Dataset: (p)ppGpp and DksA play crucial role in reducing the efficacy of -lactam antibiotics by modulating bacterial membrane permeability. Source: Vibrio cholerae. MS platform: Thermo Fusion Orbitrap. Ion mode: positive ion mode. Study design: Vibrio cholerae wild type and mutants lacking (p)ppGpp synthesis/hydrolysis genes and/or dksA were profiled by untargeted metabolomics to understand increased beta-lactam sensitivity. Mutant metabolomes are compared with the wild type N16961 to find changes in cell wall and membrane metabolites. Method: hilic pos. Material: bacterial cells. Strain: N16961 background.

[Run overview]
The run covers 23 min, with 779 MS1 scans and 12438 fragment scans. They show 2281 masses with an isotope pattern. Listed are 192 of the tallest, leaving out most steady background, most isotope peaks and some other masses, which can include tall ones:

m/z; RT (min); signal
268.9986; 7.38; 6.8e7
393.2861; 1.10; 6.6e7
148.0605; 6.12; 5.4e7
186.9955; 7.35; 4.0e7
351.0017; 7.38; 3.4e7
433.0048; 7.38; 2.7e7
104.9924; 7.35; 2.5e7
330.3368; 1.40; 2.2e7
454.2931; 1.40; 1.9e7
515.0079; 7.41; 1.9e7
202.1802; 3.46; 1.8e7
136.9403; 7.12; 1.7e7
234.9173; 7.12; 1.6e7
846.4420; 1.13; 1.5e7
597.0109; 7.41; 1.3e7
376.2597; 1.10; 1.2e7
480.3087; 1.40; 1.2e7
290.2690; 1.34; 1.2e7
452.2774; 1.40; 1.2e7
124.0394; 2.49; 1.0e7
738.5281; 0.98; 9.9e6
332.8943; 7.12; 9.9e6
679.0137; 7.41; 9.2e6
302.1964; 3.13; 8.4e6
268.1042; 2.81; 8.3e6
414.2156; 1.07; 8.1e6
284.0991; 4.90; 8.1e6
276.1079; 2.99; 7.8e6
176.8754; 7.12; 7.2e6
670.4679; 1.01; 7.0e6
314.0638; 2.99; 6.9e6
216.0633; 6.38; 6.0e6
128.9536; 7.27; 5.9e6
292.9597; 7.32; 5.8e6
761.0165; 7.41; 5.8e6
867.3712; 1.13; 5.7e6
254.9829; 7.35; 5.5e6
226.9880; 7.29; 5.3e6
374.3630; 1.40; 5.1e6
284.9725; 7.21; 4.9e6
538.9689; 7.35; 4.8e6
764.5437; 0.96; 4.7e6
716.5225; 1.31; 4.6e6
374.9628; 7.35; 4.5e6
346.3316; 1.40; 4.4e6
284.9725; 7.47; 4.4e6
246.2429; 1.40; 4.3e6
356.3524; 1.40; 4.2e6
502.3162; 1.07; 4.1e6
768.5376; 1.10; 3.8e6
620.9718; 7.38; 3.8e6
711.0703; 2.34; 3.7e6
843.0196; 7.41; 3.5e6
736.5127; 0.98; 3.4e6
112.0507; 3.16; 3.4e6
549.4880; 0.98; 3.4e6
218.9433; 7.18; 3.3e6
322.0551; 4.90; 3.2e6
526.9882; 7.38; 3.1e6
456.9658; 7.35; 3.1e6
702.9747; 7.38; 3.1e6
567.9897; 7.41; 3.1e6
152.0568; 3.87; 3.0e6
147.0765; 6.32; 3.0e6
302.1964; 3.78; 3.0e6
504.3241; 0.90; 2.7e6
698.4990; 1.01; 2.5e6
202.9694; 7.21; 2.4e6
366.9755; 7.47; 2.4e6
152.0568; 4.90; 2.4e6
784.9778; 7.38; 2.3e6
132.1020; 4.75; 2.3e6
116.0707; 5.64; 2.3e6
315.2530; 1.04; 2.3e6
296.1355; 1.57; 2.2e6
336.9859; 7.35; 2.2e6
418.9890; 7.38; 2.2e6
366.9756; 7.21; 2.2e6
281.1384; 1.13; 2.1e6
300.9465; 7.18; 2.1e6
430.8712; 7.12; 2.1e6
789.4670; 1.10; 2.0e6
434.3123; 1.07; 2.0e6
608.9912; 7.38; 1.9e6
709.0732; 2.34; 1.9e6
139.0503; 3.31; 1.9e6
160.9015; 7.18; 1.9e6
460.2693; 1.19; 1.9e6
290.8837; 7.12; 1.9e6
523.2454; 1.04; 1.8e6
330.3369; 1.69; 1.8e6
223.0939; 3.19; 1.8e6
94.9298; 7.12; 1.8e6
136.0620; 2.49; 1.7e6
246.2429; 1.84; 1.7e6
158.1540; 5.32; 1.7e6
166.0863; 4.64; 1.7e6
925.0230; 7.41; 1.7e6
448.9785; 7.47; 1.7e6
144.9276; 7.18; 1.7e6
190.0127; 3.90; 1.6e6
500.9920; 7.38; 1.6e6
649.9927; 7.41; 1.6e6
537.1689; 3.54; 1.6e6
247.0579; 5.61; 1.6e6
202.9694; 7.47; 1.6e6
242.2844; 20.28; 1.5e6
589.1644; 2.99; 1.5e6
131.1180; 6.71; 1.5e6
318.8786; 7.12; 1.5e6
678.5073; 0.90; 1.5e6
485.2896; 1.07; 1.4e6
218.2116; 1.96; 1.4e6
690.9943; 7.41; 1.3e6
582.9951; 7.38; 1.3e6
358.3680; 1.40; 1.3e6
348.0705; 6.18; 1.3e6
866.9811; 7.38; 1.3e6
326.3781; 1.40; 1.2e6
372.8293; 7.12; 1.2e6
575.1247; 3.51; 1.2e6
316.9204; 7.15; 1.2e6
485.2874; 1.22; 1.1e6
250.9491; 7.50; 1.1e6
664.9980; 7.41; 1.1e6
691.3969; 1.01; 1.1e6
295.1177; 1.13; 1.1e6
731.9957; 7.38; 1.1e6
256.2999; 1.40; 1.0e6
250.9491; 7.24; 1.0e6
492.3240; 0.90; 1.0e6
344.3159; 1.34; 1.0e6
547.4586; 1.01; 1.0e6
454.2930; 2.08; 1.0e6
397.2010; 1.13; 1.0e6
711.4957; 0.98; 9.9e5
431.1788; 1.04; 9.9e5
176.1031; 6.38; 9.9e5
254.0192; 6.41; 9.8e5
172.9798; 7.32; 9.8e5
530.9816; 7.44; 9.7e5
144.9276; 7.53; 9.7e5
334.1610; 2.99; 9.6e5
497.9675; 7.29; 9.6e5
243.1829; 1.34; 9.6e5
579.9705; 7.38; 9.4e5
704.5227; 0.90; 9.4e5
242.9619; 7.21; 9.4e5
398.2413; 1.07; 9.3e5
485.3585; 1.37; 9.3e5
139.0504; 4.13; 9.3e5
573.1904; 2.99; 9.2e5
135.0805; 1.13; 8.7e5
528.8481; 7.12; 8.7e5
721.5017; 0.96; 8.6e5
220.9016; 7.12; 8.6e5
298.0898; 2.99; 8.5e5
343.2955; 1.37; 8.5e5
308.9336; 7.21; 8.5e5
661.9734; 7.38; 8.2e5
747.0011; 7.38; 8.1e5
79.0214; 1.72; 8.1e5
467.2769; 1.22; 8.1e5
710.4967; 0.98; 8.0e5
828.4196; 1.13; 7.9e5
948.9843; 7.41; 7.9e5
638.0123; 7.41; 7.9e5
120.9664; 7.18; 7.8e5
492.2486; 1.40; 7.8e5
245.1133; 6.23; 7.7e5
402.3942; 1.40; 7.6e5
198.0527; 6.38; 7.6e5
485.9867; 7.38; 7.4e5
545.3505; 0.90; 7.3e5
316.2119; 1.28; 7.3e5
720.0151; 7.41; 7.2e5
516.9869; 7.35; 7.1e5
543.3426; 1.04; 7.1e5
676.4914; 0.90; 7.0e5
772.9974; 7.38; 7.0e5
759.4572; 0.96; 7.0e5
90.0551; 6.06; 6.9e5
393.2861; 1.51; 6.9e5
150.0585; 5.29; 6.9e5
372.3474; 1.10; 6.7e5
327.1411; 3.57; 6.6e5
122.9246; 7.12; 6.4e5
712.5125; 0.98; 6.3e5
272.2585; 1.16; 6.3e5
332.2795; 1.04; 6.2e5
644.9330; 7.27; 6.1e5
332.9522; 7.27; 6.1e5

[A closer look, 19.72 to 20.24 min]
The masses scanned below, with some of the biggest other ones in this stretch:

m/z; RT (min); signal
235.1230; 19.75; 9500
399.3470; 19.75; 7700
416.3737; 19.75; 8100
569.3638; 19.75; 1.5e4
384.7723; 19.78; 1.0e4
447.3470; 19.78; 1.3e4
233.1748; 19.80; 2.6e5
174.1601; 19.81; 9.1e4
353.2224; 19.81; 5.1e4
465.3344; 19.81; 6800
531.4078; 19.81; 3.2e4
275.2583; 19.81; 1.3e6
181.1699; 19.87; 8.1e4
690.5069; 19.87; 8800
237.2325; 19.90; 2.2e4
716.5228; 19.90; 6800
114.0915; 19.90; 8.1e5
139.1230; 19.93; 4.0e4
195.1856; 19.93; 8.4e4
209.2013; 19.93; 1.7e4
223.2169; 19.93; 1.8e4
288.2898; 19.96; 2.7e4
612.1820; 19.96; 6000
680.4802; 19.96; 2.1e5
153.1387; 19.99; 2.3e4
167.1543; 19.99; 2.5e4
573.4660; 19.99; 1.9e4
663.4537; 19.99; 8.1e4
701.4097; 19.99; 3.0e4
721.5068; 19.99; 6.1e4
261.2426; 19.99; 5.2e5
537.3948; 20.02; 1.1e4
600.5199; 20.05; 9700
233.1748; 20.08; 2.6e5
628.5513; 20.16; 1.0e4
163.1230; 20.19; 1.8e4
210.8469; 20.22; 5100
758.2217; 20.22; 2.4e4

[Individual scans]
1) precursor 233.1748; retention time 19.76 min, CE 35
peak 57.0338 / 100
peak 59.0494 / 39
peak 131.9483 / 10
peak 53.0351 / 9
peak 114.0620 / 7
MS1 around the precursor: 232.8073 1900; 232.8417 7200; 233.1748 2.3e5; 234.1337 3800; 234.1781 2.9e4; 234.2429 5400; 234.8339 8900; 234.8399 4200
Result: The ion is C12H25O4+. (p = 0.96).
Structure candidates for C12H24O4 [M+H]+, most likely first: 0.06 3-[3-(3-prop-2-enoxypropoxy)propoxy]propan-1-ol, C=CCOCCCOCCCOCCCO; 0.04 CCCCCCC(O)C(O)COC(=O)CC (in silico); 0.90 none of these
Assigned peaks: m/z 59.0494 C3H7O+; m/z 57.0338 C3H5O+

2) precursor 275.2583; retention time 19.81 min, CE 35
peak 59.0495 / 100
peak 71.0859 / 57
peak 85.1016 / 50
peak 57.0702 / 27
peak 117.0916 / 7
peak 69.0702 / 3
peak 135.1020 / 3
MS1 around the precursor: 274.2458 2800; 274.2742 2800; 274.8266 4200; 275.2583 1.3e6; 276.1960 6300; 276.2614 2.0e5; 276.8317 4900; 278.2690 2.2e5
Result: Ion C16H35O3+, likely [M+H]+ of C16H34O3; structure open. (p = 0.99).
Structure candidates for C16H34O3 [M+H]+, most likely first: 0.11 1-(1-decoxypropan-2-yloxy)propan-2-ol, CCCCCCCCCCOCC(C)OCC(C)O; 0.08 CC(C)CCCC(C)CCOCC(C)OCC(C)O (in silico); 0.81 none of these
Assigned peaks: m/z 117.0916 C6H13O2+; m/z 85.1016 C6H13+; m/z 71.0859 C5H11+; m/z 59.0495 C3H7O+; m/z 57.0702 C4H9+

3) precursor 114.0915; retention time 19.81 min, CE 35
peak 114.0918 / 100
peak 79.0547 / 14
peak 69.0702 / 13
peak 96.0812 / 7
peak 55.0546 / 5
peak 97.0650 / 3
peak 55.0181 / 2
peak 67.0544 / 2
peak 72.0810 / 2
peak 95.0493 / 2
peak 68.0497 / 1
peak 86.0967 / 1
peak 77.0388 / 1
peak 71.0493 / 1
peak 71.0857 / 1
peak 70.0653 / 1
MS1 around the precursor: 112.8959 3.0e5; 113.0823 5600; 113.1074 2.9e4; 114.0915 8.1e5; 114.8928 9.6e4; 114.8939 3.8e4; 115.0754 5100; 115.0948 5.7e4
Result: The ion is C6H12NO+. (p = 1.00).
Assigned peaks: m/z 114.0918 C6H12NO+ precursor; m/z 97.0650 C6H9O+ (loss of NH3); m/z 96.0812 C6H10N+ (loss of H2O); m/z 86.0967 C5H12N+ (loss of CO); m/z 79.0547 C6H7+ (loss of H2O + NH3); m/z 72.0810 C4H10N+ (loss of C2H2O); m/z 71.0857 C5H11+ (loss of HNCO); m/z 71.0493 C4H7O+ (loss of C2H5N); m/z 70.0653 C4H8N+ (loss of C2H4O); m/z 69.0702 C5H9+ (loss of CH3NO); m/z 68.0497 C4H6N+ (loss of C2H6O); m/z 67.0544 C5H7+ (loss of CH5NO); m/z 55.0546 C4H7+ (loss of C2H5NO); m/z 55.0181 C3H3O+ (loss of C3H9N)

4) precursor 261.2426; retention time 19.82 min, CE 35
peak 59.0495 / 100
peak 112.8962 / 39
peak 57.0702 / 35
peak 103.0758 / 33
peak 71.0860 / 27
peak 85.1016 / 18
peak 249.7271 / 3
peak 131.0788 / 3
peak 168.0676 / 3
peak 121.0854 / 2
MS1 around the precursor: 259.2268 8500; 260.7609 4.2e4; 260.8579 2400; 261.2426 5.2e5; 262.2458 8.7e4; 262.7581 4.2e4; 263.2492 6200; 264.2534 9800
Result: Ion C15H33O3+, likely [M+H]+ of C15H32O3; structure open. (p = 0.97). Likely class: Organooxygen compounds.
Structure candidates for C15H32O3 [M+H]+, most likely first: 0.45 1-[2-(2-methoxyethoxy)ethoxy]decane, CCCCCCCCCCOCCOCCOC; 0.55 none of these
Assigned peaks: m/z 103.0758 C5H11O2+; m/z 85.1016 C6H13+; m/z 71.0860 C5H11+; m/z 59.0495 C3H7O+; m/z 57.0702 C4H9+

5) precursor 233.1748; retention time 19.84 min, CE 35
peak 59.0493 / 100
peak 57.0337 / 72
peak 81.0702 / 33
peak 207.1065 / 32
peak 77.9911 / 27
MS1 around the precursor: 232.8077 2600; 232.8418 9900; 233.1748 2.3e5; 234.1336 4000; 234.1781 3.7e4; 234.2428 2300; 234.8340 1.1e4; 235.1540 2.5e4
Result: The ion is C12H25O4+. (p = 0.97).
Structure candidates for C12H24O4 [M+H]+, most likely first: 0.15 3-[3-(3-prop-2-enoxypropoxy)propoxy]propan-1-ol, C=CCOCCCOCCCOCCCO; 0.05 C=CCOCC(C)OCC(C)OCC(C)O; 0.80 none of these
Assigned peaks: m/z 81.0702 C6H9+; m/z 59.0493 C3H7O+; m/z 57.0337 C3H5O+

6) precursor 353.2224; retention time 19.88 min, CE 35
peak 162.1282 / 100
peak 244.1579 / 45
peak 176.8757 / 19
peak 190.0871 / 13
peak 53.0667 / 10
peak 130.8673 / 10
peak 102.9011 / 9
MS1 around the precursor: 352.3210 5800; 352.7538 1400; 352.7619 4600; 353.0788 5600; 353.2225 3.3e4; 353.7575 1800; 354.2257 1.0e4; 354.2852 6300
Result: The ion is C22H29N2O2+. (p = 1.00). Likely class: Oxazinanes.
Assigned peaks: m/z 244.1579 C15H20N2O+•; m/z 190.0871 C11H12NO2+; m/z 162.1282 C11H16N+

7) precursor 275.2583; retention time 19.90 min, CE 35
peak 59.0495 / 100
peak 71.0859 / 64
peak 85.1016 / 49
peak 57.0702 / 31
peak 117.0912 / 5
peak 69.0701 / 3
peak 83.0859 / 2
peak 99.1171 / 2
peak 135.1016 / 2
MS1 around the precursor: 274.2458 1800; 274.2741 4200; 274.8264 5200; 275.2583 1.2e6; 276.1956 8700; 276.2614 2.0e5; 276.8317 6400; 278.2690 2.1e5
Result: Ion C16H35O3+, likely [M+H]+ of C16H34O3; structure open. (p = 0.99).
Structure candidates for C16H34O3 [M+H]+, most likely first: 0.11 1-(1-decoxypropan-2-yloxy)propan-2-ol, CCCCCCCCCCOCC(C)OCC(C)O; 0.08 CC(C)CCCC(C)CCOCC(C)OCC(C)O (in silico); 0.81 none of these
Assigned peaks: m/z 117.0912 C6H13O2+; m/z 85.1016 C6H13+; m/z 71.0859 C5H11+; m/z 59.0495 C3H7O+; m/z 57.0702 C4H9+

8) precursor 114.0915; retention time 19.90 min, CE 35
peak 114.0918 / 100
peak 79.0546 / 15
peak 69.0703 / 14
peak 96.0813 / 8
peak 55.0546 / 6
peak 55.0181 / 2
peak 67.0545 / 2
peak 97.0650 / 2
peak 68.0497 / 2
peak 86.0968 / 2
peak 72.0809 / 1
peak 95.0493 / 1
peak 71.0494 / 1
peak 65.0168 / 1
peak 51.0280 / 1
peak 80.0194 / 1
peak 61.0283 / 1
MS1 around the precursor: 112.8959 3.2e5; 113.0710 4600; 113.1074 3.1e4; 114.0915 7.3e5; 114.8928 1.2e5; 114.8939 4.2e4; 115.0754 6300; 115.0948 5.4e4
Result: The ion is C6H12NO+. (p = 1.00).
Assigned peaks: m/z 114.0918 C6H12NO+ precursor; m/z 97.0650 C6H9O+ (loss of NH3); m/z 96.0813 C6H10N+ (loss of H2O); m/z 86.0968 C5H12N+ (loss of CO); m/z 79.0546 C6H7+ (loss of H2O + NH3); m/z 72.0809 C4H10N+ (loss of C2H2O); m/z 71.0494 C4H7O+ (loss of C2H5N); m/z 69.0703 C5H9+ (loss of CH3NO); m/z 68.0497 C4H6N+ (loss of C2H6O); m/z 67.0545 C5H7+ (loss of CH5NO); m/z 55.0546 C4H7+ (loss of C2H5NO); m/z 55.0181 C3H3O+ (loss of C3H9N)

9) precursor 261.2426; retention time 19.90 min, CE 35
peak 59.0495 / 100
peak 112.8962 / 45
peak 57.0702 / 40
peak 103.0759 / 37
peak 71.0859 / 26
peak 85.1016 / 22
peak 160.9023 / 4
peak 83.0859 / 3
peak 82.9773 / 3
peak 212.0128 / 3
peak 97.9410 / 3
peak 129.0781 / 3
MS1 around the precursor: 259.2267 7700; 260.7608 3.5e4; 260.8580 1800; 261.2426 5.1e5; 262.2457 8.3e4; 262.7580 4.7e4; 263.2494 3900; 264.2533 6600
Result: Ion C15H33O3+, likely [M+H]+ of C15H32O3; structure open. (p = 0.97). Likely class: Organooxygen compounds.
Structure candidates for C15H32O3 [M+H]+, most likely first: 0.45 1-[2-(2-methoxyethoxy)ethoxy]decane, CCCCCCCCCCOCCOCCOC; 0.55 none of these
Assigned peaks: m/z 103.0759 C5H11O2+; m/z 85.1016 C6H13+; m/z 71.0859 C5H11+; m/z 59.0495 C3H7O+; m/z 57.0702 C4H9+

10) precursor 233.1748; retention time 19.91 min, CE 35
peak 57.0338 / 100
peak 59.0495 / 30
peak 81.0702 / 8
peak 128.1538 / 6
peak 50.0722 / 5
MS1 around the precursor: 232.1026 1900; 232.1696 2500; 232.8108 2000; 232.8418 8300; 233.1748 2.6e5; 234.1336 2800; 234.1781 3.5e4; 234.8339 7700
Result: The ion is C12H25O4+. (p = 0.98).
Structure candidates, most likely first: 0.05 C=CCOCC(C)OCC(C)OCC(C)O as [M+H]+; 0.05 Tetrapropylene glycol, CC(O)COC(C)COC(C)COC(C)CO as [M+H-H2O]+; 0.90 none of these
Assigned peaks: m/z 81.0702 C6H9+; m/z 59.0495 C3H7O+; m/z 57.0338 C3H5O+

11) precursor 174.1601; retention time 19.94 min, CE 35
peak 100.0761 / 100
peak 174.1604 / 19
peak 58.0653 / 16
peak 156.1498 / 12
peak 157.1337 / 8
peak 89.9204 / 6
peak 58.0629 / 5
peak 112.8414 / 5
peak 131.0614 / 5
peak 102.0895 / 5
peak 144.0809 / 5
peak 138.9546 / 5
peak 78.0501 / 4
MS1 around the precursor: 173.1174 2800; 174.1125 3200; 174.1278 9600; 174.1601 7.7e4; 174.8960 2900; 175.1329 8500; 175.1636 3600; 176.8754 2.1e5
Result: Ion C8H20N3O+, likely [M+H]+ of C8H19N3O; structure open. (p = 0.96). Likely class: Carboxylic acids and derivatives.
Structure candidates for C8H19N3O [M+H]+, most likely first: 0.62 N-[3-(3-aminopropylamino)propyl]acetamide, CC(=O)NCCCNCCCN; 0.38 none of these
Assigned peaks: m/z 174.1604 C8H20N3O+ precursor; m/z 157.1337 C8H17N2O+ (loss of NH3); m/z 156.1498 C8H18N3+ (loss of H2O); m/z 100.0761 C5H10NO+ (loss of C3H10N2); m/z 58.0653 C3H8N+

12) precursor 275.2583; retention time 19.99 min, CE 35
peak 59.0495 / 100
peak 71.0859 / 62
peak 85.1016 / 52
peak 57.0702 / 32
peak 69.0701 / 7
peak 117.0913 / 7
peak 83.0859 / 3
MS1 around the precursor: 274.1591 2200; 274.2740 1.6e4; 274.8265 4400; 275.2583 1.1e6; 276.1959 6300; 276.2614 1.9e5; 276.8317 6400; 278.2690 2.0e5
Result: Ion C16H35O3+, likely [M+H]+ of C16H34O3; structure open. (p = 0.99).
Structure candidates for C16H34O3 [M+H]+, most likely first: 0.11 1-(1-decoxypropan-2-yloxy)propan-2-ol, CCCCCCCCCCOCC(C)OCC(C)O; 0.08 CC(C)CCCC(C)CCOCC(C)OCC(C)O (in silico); 0.81 none of these
Assigned peaks: m/z 117.0913 C6H13O2+; m/z 85.1016 C6H13+; m/z 71.0859 C5H11+; m/z 69.0701 C5H9+; m/z 59.0495 C3H7O+; m/z 57.0702 C4H9+

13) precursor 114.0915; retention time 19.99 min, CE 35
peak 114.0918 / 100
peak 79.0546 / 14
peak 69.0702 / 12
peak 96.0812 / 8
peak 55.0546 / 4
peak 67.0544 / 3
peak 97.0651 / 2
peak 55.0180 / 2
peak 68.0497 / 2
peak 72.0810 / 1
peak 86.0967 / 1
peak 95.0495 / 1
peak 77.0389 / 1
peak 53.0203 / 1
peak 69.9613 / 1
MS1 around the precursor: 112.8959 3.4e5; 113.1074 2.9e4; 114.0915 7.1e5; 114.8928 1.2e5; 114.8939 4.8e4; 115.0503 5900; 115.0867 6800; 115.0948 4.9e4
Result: The ion is C6H12NO+. (p = 1.00).
Assigned peaks: m/z 114.0918 C6H12NO+ precursor; m/z 97.0651 C6H9O+ (loss of NH3); m/z 96.0812 C6H10N+ (loss of H2O); m/z 86.0967 C5H12N+ (loss of CO); m/z 79.0546 C6H7+ (loss of H2O + NH3); m/z 72.0810 C4H10N+ (loss of C2H2O); m/z 69.0702 C5H9+ (loss of CH3NO); m/z 68.0497 C4H6N+ (loss of C2H6O); m/z 67.0544 C5H7+ (loss of CH5NO); m/z 55.0546 C4H7+ (loss of C2H5NO); m/z 55.0180 C3H3O+ (loss of C3H9N)

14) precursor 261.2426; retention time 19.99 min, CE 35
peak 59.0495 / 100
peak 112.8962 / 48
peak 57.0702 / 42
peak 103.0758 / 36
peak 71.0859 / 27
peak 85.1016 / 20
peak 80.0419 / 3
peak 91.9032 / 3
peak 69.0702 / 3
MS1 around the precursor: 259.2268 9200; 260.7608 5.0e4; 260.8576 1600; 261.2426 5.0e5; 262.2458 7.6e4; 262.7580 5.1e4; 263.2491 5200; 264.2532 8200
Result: Ion C15H33O3+, likely [M+H]+ of C15H32O3; structure open. (p = 0.97). Likely class: Organooxygen compounds.
Structure candidates for C15H32O3 [M+H]+, most likely first: 0.45 1-[2-(2-methoxyethoxy)ethoxy]decane, CCCCCCCCCCOCCOCCOC; 0.55 none of these
Assigned peaks: m/z 103.0758 C5H11O2+; m/z 85.1016 C6H13+; m/z 71.0859 C5H11+; m/z 59.0495 C3H7O+; m/z 57.0702 C4H9+

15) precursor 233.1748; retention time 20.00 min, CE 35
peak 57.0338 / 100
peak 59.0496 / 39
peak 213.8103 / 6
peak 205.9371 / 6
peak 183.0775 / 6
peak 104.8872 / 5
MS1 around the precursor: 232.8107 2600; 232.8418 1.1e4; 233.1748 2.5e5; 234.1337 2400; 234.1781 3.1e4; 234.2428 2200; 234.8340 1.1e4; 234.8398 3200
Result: The ion is C12H25O4+. (p = 0.91).
Structure candidates, most likely first: 0.05 Tetrapropylene glycol, CC(O)COC(C)COC(C)COC(C)CO as [M+H-H2O]+; 0.05 3-[3-(3-prop-2-enoxypropoxy)propoxy]propan-1-ol, C=CCOCCCOCCCOCCCO as [M+H]+; 0.03 CC=COC(C)COCC(C)OCC(C)O as [M+H]+ (in silico); 0.87 none of these
Assigned peaks: m/z 59.0496 C3H7O+; m/z 57.0338 C3H5O+

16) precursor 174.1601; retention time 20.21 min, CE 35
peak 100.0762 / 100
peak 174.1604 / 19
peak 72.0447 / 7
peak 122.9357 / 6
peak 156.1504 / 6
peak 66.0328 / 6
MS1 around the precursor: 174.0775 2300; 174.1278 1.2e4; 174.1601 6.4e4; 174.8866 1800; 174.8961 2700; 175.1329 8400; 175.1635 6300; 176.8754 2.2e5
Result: Ion C8H20N3O+, likely [M+H]+ of C8H19N3O; structure open. (p = 0.78). Likely class: Carboxylic acids and derivatives.
Structure candidates for C8H19N3O [M+H]+, most likely first: 0.07 CC(=O)NCCCCNCCN (in silico); 0.07 N-[3-(2-propan-2-ylhydrazinyl)propyl]acetamide, CC(=O)NCCCNNC(C)C; 0.06 N-[3-(3-aminopropylamino)propyl]acetamide, CC(=O)NCCCNCCCN; 0.80 none of these
Assigned peaks: m/z 174.1604 C8H20N3O+ precursor; m/z 156.1504 C8H18N3+ (loss of H2O); m/z 100.0762 C5H10NO+ (loss of C3H10N2); m/z 72.0447 C3H6NO+

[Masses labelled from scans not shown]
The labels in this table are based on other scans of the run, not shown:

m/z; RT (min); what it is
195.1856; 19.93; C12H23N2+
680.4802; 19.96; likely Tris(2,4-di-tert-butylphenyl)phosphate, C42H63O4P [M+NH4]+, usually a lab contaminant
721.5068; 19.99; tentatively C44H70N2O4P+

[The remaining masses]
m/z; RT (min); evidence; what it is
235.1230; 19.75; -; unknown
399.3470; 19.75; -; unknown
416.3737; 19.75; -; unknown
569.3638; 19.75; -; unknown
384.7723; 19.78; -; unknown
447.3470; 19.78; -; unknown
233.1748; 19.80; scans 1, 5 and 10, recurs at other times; C12H25O4+ (perhaps background, or a peak's tail)
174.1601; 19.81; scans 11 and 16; probably C8H19N3O [M+H]+
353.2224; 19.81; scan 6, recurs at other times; C22H29N2O2+ (perhaps background, or a peak's tail)
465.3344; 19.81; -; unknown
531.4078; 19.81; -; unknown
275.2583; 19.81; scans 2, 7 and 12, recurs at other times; probably C16H34O3 [M+H]+ (perhaps background, or a peak's tail)
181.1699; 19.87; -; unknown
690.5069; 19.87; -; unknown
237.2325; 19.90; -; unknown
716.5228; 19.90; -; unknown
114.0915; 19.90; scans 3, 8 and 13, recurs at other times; C6H12NO+ (perhaps background, or a peak's tail)
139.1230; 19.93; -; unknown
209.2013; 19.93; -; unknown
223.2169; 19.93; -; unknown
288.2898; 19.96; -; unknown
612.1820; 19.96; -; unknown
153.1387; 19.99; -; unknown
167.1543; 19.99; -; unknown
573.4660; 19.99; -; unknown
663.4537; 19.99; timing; probably [M+H]+ of the molecule that gives 680.4802 (likely Tris(2,4-di-tert-butylphenyl)phosphate), usually a lab contaminant
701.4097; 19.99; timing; probably [M+K]+ of the molecule that gives 680.4802 (likely Tris(2,4-di-tert-butylphenyl)phosphate), usually a lab contaminant
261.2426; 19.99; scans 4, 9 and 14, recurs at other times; probably C15H32O3 [M+H]+ (perhaps background, or a peak's tail)
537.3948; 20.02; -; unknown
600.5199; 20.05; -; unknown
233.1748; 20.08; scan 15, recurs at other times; C12H25O4+ (perhaps background, or a peak's tail)
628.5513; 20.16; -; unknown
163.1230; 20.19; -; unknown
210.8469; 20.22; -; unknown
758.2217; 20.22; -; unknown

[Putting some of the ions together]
- At 19.96 min, 3 masses probably come from one molecule, likely Tris(2,4-di-tert-butylphenyl)phosphate (C42H63O4P), usually a lab contaminant: 680.4802 [M+NH4]+, 663.4537 [M+H]+ and 701.4097 [M+K]+.